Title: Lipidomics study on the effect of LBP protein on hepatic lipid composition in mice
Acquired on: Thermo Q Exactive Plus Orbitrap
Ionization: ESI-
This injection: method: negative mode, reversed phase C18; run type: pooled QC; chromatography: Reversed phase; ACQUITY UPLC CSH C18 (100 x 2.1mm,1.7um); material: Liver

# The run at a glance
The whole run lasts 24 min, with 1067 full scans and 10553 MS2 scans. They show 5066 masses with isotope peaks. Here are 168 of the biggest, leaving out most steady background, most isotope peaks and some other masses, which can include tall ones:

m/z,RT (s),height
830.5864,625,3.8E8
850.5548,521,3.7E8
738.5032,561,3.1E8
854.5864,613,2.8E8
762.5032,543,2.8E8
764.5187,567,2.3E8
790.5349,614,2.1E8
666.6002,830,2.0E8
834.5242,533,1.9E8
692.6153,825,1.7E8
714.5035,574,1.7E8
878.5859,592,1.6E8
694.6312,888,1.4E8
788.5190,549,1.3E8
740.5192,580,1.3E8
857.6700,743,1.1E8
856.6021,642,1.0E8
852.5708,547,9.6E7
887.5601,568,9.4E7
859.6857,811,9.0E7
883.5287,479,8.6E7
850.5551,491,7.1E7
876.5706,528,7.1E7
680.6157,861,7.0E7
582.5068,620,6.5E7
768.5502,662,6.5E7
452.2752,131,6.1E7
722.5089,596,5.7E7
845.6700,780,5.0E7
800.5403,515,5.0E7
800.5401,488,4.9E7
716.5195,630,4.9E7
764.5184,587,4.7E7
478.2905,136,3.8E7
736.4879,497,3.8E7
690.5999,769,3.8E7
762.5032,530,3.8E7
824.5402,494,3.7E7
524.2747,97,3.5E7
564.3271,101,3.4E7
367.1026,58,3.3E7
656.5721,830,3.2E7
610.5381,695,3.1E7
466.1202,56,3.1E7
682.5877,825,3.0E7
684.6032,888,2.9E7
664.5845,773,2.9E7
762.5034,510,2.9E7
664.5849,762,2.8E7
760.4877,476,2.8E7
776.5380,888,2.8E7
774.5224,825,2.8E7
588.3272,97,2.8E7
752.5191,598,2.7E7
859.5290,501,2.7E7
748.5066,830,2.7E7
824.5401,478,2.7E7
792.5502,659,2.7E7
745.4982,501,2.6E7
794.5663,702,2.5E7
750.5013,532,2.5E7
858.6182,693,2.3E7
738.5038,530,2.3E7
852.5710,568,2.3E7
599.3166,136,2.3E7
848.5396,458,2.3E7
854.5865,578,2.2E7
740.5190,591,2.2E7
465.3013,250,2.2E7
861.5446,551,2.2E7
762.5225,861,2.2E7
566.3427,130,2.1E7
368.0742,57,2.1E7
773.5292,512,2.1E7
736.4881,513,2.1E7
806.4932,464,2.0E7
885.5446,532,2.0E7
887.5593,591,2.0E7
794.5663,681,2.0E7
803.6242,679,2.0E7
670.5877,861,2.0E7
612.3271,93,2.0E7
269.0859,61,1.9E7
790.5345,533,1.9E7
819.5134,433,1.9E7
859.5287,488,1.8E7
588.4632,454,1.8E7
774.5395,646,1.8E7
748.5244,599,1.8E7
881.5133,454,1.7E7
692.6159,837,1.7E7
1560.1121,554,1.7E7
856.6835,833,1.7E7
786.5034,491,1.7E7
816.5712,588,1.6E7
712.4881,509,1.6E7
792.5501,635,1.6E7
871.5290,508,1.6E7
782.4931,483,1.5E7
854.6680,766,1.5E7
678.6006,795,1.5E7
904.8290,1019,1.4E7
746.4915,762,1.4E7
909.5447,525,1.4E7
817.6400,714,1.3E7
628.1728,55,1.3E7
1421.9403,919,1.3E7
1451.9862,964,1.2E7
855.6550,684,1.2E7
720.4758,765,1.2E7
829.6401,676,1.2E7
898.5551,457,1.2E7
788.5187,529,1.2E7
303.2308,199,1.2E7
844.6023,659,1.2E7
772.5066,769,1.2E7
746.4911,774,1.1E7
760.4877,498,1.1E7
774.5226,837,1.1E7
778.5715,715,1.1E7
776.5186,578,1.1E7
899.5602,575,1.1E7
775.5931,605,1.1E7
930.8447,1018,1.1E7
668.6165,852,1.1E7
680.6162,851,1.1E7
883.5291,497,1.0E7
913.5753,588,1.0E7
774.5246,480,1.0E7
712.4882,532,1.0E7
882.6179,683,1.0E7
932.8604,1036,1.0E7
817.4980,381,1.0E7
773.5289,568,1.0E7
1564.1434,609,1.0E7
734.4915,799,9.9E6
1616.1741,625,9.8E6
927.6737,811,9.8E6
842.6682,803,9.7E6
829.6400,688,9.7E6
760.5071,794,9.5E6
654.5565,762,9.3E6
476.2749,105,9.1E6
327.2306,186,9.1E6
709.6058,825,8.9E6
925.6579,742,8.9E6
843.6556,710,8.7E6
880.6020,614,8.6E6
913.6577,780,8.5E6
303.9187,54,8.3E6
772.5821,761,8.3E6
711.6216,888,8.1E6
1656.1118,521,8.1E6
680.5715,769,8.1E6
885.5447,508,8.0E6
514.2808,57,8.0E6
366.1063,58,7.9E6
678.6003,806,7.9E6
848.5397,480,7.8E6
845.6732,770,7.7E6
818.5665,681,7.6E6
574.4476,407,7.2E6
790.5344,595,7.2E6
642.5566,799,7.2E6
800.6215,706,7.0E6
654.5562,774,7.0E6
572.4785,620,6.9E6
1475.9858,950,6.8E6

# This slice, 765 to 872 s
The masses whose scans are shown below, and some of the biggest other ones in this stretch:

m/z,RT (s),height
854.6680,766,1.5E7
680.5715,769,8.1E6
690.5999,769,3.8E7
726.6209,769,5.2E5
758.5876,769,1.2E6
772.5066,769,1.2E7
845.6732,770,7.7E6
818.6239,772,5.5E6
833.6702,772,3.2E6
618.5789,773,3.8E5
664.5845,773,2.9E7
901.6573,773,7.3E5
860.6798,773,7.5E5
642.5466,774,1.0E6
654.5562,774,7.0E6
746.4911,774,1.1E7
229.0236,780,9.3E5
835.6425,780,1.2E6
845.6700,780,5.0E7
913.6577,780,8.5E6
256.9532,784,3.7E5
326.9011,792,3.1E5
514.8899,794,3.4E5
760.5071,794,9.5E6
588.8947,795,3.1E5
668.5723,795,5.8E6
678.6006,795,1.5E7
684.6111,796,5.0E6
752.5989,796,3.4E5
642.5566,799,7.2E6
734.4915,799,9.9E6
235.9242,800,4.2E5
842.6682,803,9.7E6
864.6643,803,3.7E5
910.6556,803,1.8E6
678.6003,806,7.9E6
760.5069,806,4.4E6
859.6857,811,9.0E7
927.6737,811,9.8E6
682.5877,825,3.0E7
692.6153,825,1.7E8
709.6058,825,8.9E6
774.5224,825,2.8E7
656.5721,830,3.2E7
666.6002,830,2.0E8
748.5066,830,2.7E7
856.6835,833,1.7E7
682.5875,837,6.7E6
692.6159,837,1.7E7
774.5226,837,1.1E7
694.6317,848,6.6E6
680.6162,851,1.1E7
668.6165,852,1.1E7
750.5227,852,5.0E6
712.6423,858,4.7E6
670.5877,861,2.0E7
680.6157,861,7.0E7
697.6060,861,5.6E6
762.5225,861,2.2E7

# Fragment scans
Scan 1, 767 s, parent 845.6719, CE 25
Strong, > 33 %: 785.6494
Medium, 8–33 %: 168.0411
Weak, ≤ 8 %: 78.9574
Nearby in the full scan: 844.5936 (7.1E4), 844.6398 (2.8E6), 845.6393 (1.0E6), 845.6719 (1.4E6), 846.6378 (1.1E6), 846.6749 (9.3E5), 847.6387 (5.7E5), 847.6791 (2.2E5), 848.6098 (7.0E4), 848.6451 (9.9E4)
Likely formula C46H93N2O6P ([M+HCOO]-, ion C47H94N2O8P-). Likely class: Sphingolipids.
Peaks: 168.0411: C4H11NO4P-; 785.6494: C45H90N2O6P- loss of C2H4O2

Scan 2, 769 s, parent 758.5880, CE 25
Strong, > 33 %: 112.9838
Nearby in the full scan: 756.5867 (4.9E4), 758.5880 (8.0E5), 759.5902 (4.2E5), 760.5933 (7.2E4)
The ion is C44H81NNaO7-. This ion alone may not settle the call.
Peaks: 112.9838: C2H2NaO4-

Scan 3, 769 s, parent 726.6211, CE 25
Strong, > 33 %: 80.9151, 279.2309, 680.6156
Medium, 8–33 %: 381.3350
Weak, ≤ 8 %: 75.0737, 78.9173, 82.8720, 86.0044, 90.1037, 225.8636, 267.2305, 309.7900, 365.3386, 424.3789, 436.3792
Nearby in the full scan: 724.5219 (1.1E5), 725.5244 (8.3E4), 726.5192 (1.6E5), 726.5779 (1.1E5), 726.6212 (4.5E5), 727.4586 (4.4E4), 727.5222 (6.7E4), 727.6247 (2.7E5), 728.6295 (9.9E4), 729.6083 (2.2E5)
The ion is C43H84NO7-.
Peaks: 279.2309: C18H31O2-; 365.3386: C24H45O2-; 381.3350: C24H45O3-; 680.6156: C42H82NO5- loss of CH2O2

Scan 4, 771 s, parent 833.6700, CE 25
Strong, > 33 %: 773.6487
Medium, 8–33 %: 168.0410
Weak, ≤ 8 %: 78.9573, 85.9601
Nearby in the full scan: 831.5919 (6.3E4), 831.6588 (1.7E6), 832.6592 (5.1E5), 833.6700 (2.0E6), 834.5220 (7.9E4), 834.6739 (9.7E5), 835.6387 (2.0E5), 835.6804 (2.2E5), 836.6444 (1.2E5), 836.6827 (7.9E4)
Lipid SM 40:0;O2 (C45H93N2O6P, [M+HCOO]-); chains and positions are not fixed.
Peaks: 168.0410: C4H11NO4P-; 773.6487: C44H90N2O6P- loss of C2H4O2

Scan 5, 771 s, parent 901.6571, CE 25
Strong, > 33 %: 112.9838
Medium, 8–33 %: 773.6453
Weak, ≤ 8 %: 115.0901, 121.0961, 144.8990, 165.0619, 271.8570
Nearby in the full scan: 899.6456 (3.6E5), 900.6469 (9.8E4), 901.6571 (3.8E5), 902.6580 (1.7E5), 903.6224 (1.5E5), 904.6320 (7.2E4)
Comes out with scan 4, and the two masses fit one molecule, C45H93N2O6P, as [M+HCOO]- there and [M+HCOO+HCOONa]- here. That would make the ion C47H95N2NaO10P-.

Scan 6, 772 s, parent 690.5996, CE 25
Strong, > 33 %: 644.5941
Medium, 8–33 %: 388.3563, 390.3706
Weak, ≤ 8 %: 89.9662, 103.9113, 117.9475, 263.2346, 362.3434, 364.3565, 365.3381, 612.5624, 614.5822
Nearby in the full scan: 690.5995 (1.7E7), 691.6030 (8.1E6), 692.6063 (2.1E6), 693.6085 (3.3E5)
The ion is C43H80NO5-.
Peaks: 364.3565: C24H46NO-; 388.3563: C26H46NO-; 390.3706: C26H48NO-; 614.5822: C41H76NO2- loss of C2H4O3; 644.5941: C42H78NO3- loss of CH2O2

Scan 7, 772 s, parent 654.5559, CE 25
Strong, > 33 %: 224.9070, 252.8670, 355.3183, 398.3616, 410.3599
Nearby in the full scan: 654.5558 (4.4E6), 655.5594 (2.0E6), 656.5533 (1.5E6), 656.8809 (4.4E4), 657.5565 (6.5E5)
A weak lead: Cer 40:2;O2, C40H77NO3, [M+Cl]-. This ion alone may not settle the call.
Peaks: 355.3183: C22H43O3-; 398.3616: C24H48NO3-; 410.3599: C25H48NO3-

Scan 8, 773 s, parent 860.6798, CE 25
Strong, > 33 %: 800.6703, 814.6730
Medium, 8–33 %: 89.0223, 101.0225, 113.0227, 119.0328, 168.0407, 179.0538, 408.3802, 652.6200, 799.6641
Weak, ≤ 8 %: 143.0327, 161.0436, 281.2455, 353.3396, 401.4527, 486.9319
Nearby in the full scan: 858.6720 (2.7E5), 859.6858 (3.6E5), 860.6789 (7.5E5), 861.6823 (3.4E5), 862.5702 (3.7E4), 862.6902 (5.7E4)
Ion formula probably C48H94NO11-.
Peaks: 113.0227: C5H5O3-; 161.0436: C6H9O5-; 179.0538: C6H11O6-; 281.2455: C18H33O2-; 353.3396: C23H45O2-; 652.6200: C41H82NO4-; 814.6730: C47H92NO9- loss of CH2O2

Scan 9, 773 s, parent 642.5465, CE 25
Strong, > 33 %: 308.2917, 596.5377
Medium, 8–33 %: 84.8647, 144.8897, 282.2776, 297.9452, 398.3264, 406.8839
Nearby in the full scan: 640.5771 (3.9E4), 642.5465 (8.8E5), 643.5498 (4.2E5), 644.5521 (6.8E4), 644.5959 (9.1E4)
Reads as inorganic or metal-containing ion.

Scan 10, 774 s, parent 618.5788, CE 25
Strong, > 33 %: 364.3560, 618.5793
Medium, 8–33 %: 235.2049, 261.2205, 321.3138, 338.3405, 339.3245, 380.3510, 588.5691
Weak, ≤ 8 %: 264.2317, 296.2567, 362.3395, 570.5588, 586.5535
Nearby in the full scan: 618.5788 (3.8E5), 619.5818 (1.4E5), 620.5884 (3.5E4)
Appears at about the same time as scan 7, and together they fit one molecule, C40H77NO3, as [M+Cl]- there and [M-H]- here. That would make the ion C40H76NO3-.
Peaks: 235.2049: C16H27O-; 261.2205: C18H29O-; 264.2317: C17H30NO-; 321.3138: C22H41O-; 338.3405: C22H44NO-; 339.3245: C22H43O2-; 364.3560: C24H46NO-; 380.3510: C24H46NO2-; 570.5588: C39H72NO- loss of CH4O2; 586.5535: C39H72NO2- loss of CH4O; 588.5691: C39H74NO2- loss of CH2O; 618.5793: C40H76NO3- (precursor)

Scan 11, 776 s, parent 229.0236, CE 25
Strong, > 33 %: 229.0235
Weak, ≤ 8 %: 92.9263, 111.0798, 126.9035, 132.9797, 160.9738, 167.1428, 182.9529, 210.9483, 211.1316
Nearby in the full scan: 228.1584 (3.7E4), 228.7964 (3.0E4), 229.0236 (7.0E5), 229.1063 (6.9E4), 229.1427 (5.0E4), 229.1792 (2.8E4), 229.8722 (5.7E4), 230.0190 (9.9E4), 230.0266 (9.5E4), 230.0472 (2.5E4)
Reads as inorganic or metal-containing ion.

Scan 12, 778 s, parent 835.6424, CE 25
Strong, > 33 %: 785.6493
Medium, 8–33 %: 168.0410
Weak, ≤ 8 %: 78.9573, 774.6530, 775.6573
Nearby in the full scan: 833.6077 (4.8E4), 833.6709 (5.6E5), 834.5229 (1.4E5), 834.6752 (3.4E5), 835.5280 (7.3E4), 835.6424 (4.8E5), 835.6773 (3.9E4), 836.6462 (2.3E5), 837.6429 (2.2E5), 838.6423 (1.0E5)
Ion formula probably C46H93ClN2O6P-. This ion alone may not settle the call.

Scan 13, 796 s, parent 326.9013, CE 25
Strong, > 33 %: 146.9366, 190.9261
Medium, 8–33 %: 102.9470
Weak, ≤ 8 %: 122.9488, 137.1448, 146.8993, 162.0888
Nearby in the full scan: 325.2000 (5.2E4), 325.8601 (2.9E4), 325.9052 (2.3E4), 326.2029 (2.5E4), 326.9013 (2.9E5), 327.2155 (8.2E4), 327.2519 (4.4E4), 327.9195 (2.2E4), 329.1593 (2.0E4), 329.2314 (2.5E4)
Reads as inorganic or metal-containing ion.

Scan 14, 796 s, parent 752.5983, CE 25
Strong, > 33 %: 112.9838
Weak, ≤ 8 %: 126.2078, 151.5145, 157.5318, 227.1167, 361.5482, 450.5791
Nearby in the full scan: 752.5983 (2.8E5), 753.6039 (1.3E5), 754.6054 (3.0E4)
Ion formula probably C42H83NNaO8-. This ion alone may not settle the call. Much of the strong signal is not assigned to this ion.

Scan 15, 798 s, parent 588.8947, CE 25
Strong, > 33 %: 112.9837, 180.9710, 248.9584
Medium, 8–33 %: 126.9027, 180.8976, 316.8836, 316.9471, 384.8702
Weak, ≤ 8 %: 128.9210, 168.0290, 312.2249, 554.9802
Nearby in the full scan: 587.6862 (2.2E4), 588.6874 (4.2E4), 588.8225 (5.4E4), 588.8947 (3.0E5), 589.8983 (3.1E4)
Reads as inorganic or metal-containing ion.

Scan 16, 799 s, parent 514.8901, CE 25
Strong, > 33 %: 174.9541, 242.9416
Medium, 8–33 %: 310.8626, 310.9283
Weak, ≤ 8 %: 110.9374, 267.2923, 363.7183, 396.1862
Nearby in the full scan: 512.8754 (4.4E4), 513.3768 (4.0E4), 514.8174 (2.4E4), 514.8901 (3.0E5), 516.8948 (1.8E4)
Reads as inorganic or metal-containing ion.

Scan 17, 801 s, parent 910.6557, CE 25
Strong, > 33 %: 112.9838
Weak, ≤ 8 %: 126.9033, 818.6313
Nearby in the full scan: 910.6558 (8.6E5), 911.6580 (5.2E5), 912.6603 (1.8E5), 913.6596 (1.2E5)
Ion formula probably C49H93NNaO12-. This ion alone may not settle the call.
Peaks: 112.9838: C2H2NaO4-

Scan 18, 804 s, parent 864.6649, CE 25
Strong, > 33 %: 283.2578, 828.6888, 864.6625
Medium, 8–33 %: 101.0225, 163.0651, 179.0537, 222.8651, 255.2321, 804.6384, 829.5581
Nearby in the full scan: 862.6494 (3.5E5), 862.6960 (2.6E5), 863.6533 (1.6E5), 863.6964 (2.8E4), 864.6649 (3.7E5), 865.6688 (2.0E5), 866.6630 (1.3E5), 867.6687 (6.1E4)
Ion formula probably C48H95ClNO9-. This ion alone may not settle the call.

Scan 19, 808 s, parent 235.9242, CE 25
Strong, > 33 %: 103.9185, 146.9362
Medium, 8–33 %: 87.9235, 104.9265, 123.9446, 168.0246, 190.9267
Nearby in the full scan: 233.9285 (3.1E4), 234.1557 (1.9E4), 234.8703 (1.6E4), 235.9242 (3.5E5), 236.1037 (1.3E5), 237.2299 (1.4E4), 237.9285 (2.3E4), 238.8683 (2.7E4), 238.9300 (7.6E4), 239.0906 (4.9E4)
Reads as inorganic or metal-containing ion.

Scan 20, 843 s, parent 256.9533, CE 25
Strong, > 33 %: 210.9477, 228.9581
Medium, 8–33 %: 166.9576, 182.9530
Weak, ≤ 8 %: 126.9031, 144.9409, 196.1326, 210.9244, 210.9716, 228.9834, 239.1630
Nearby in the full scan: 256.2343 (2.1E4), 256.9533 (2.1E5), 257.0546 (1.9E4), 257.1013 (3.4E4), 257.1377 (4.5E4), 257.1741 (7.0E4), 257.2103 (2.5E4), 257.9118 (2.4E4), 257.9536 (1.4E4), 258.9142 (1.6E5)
Reads as inorganic or metal-containing ion.

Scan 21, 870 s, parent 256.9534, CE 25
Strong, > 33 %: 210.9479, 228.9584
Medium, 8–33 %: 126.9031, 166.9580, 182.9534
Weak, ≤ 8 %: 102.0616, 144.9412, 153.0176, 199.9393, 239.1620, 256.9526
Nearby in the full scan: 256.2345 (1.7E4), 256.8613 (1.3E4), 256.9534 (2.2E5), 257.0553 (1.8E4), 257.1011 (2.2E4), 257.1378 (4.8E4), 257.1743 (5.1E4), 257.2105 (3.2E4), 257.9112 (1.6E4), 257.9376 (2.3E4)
Reads as inorganic or metal-containing ion.

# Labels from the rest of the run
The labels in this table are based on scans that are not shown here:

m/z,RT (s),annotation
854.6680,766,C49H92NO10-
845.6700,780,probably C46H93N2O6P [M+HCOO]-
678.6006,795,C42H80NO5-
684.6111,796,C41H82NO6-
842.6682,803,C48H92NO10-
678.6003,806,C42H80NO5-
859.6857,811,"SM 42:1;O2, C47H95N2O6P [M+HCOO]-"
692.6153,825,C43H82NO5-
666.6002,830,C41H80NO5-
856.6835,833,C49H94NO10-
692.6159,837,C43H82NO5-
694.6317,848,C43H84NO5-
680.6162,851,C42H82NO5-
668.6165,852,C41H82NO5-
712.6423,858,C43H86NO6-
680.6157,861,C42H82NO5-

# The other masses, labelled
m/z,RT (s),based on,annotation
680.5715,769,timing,probably [M+Cl]- of the molecule that gives 690.5999 (C42H79NO3)
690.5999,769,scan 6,"C43H80NO5-, which with 680.5715 and 758.5876 fits [M+HCOO]- of C42H79NO3"
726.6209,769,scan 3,C43H84NO7-
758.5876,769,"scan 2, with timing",probably [M+HCOO+HCOONa]- of the molecule that gives 690.5999 (C42H79NO3)
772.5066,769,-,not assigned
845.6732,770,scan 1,probably C46H93N2O6P [M+HCOO]-
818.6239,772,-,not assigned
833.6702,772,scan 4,"SM 40:0;O2, C45H93N2O6P [M+HCOO]-"
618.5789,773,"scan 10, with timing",probably [M-H]- of the molecule that gives 654.5562 (tentatively Cer 40:2;O2)
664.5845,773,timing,probably [M+HCOO]- of the molecule that gives 654.5562 (tentatively Cer 40:2;O2)
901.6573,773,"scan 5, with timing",probably [M+HCOO+HCOONa]- of the molecule that gives 833.6702 (SM 40:0;O2)
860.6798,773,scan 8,tentatively C48H94NO11-
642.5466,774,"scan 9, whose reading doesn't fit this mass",not assigned
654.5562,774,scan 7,"tentatively Cer 40:2;O2, C40H77NO3 [M+Cl]-"
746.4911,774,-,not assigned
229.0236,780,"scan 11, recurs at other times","probably an inorganic or metal-containing ion (perhaps background, or a peak's tail)"
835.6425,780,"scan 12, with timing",probably [M+Cl]- of the molecule that gives 845.6700 (C46H93N2O6P)
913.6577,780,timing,probably [M+HCOO+HCOONa]- of the molecule that gives 845.6700 (C46H93N2O6P)
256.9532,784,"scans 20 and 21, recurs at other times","probably an inorganic or metal-containing ion (perhaps background, or a peak's tail)"
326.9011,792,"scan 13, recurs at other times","probably an inorganic or metal-containing ion (perhaps background, or a peak's tail)"
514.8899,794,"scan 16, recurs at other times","probably an inorganic or metal-containing ion (perhaps background, or a peak's tail)"
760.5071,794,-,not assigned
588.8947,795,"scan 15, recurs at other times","probably an inorganic or metal-containing ion (perhaps background, or a peak's tail)"
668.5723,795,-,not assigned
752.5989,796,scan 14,tentatively C42H83NNaO8- (the spectrum may be mixed)
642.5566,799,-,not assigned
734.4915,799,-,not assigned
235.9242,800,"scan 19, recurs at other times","probably an inorganic or metal-containing ion (perhaps background, or a peak's tail)"
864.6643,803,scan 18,tentatively C48H95ClNO9-
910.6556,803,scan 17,tentatively C49H93NNaO12-
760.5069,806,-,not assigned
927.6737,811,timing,probably [M+HCOO+HCOONa]- of the molecule that gives 859.6857 (SM 42:1;O2)
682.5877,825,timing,probably [M+Cl]- of the molecule that gives 692.6153 (C42H81NO3)
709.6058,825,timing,probably [M+NO3]- of the molecule that gives 692.6153 (C42H81NO3)
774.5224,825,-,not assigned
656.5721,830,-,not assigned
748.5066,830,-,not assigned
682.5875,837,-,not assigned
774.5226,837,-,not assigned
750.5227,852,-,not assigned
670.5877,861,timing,probably [M+Cl]- of the molecule that gives 680.6157 (C41H81NO3)
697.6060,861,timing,probably [M+NO3]- of the molecule that gives 680.6157 (C41H81NO3)
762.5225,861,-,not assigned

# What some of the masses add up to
- At 769 s, 3 masses probably come from one molecule, C42H79NO3: 690.5999 [M+HCOO]-, 680.5715 [M+Cl]- and 758.5876 [M+HCOO+HCOONa]-.
- At 772 s, 2 masses probably come from one molecule, SM 40:0;O2 (C45H93N2O6P): 833.6702 [M+HCOO]- and 901.6573 [M+HCOO+HCOONa]-.
- At 774 s, 3 masses probably come from one molecule, tentatively Cer 40:2;O2 (C40H77NO3): 654.5562 [M+Cl]-, 618.5789 [M-H]- and 664.5845 [M+HCOO]-.
- At 780 s, 3 masses probably come from one molecule, C46H93N2O6P: 845.6700 [M+HCOO]-, 835.6425 [M+Cl]- and 913.6577 [M+HCOO+HCOONa]-.
- At 811 s, 2 masses probably come from one molecule, SM 42:1;O2 (C47H95N2O6P): 859.6857 [M+HCOO]- and 927.6737 [M+HCOO+HCOONa]-.
- At 825 s, 3 masses probably come from one molecule, C42H81NO3: 692.6153 [M+HCOO]-, 682.5877 [M+Cl]- and 709.6058 [M+NO3]-.
- At 861 s, 3 masses probably come from one molecule, C41H81NO3: 680.6157 [M+HCOO]-, 670.5877 [M+Cl]- and 697.6060 [M+NO3]-.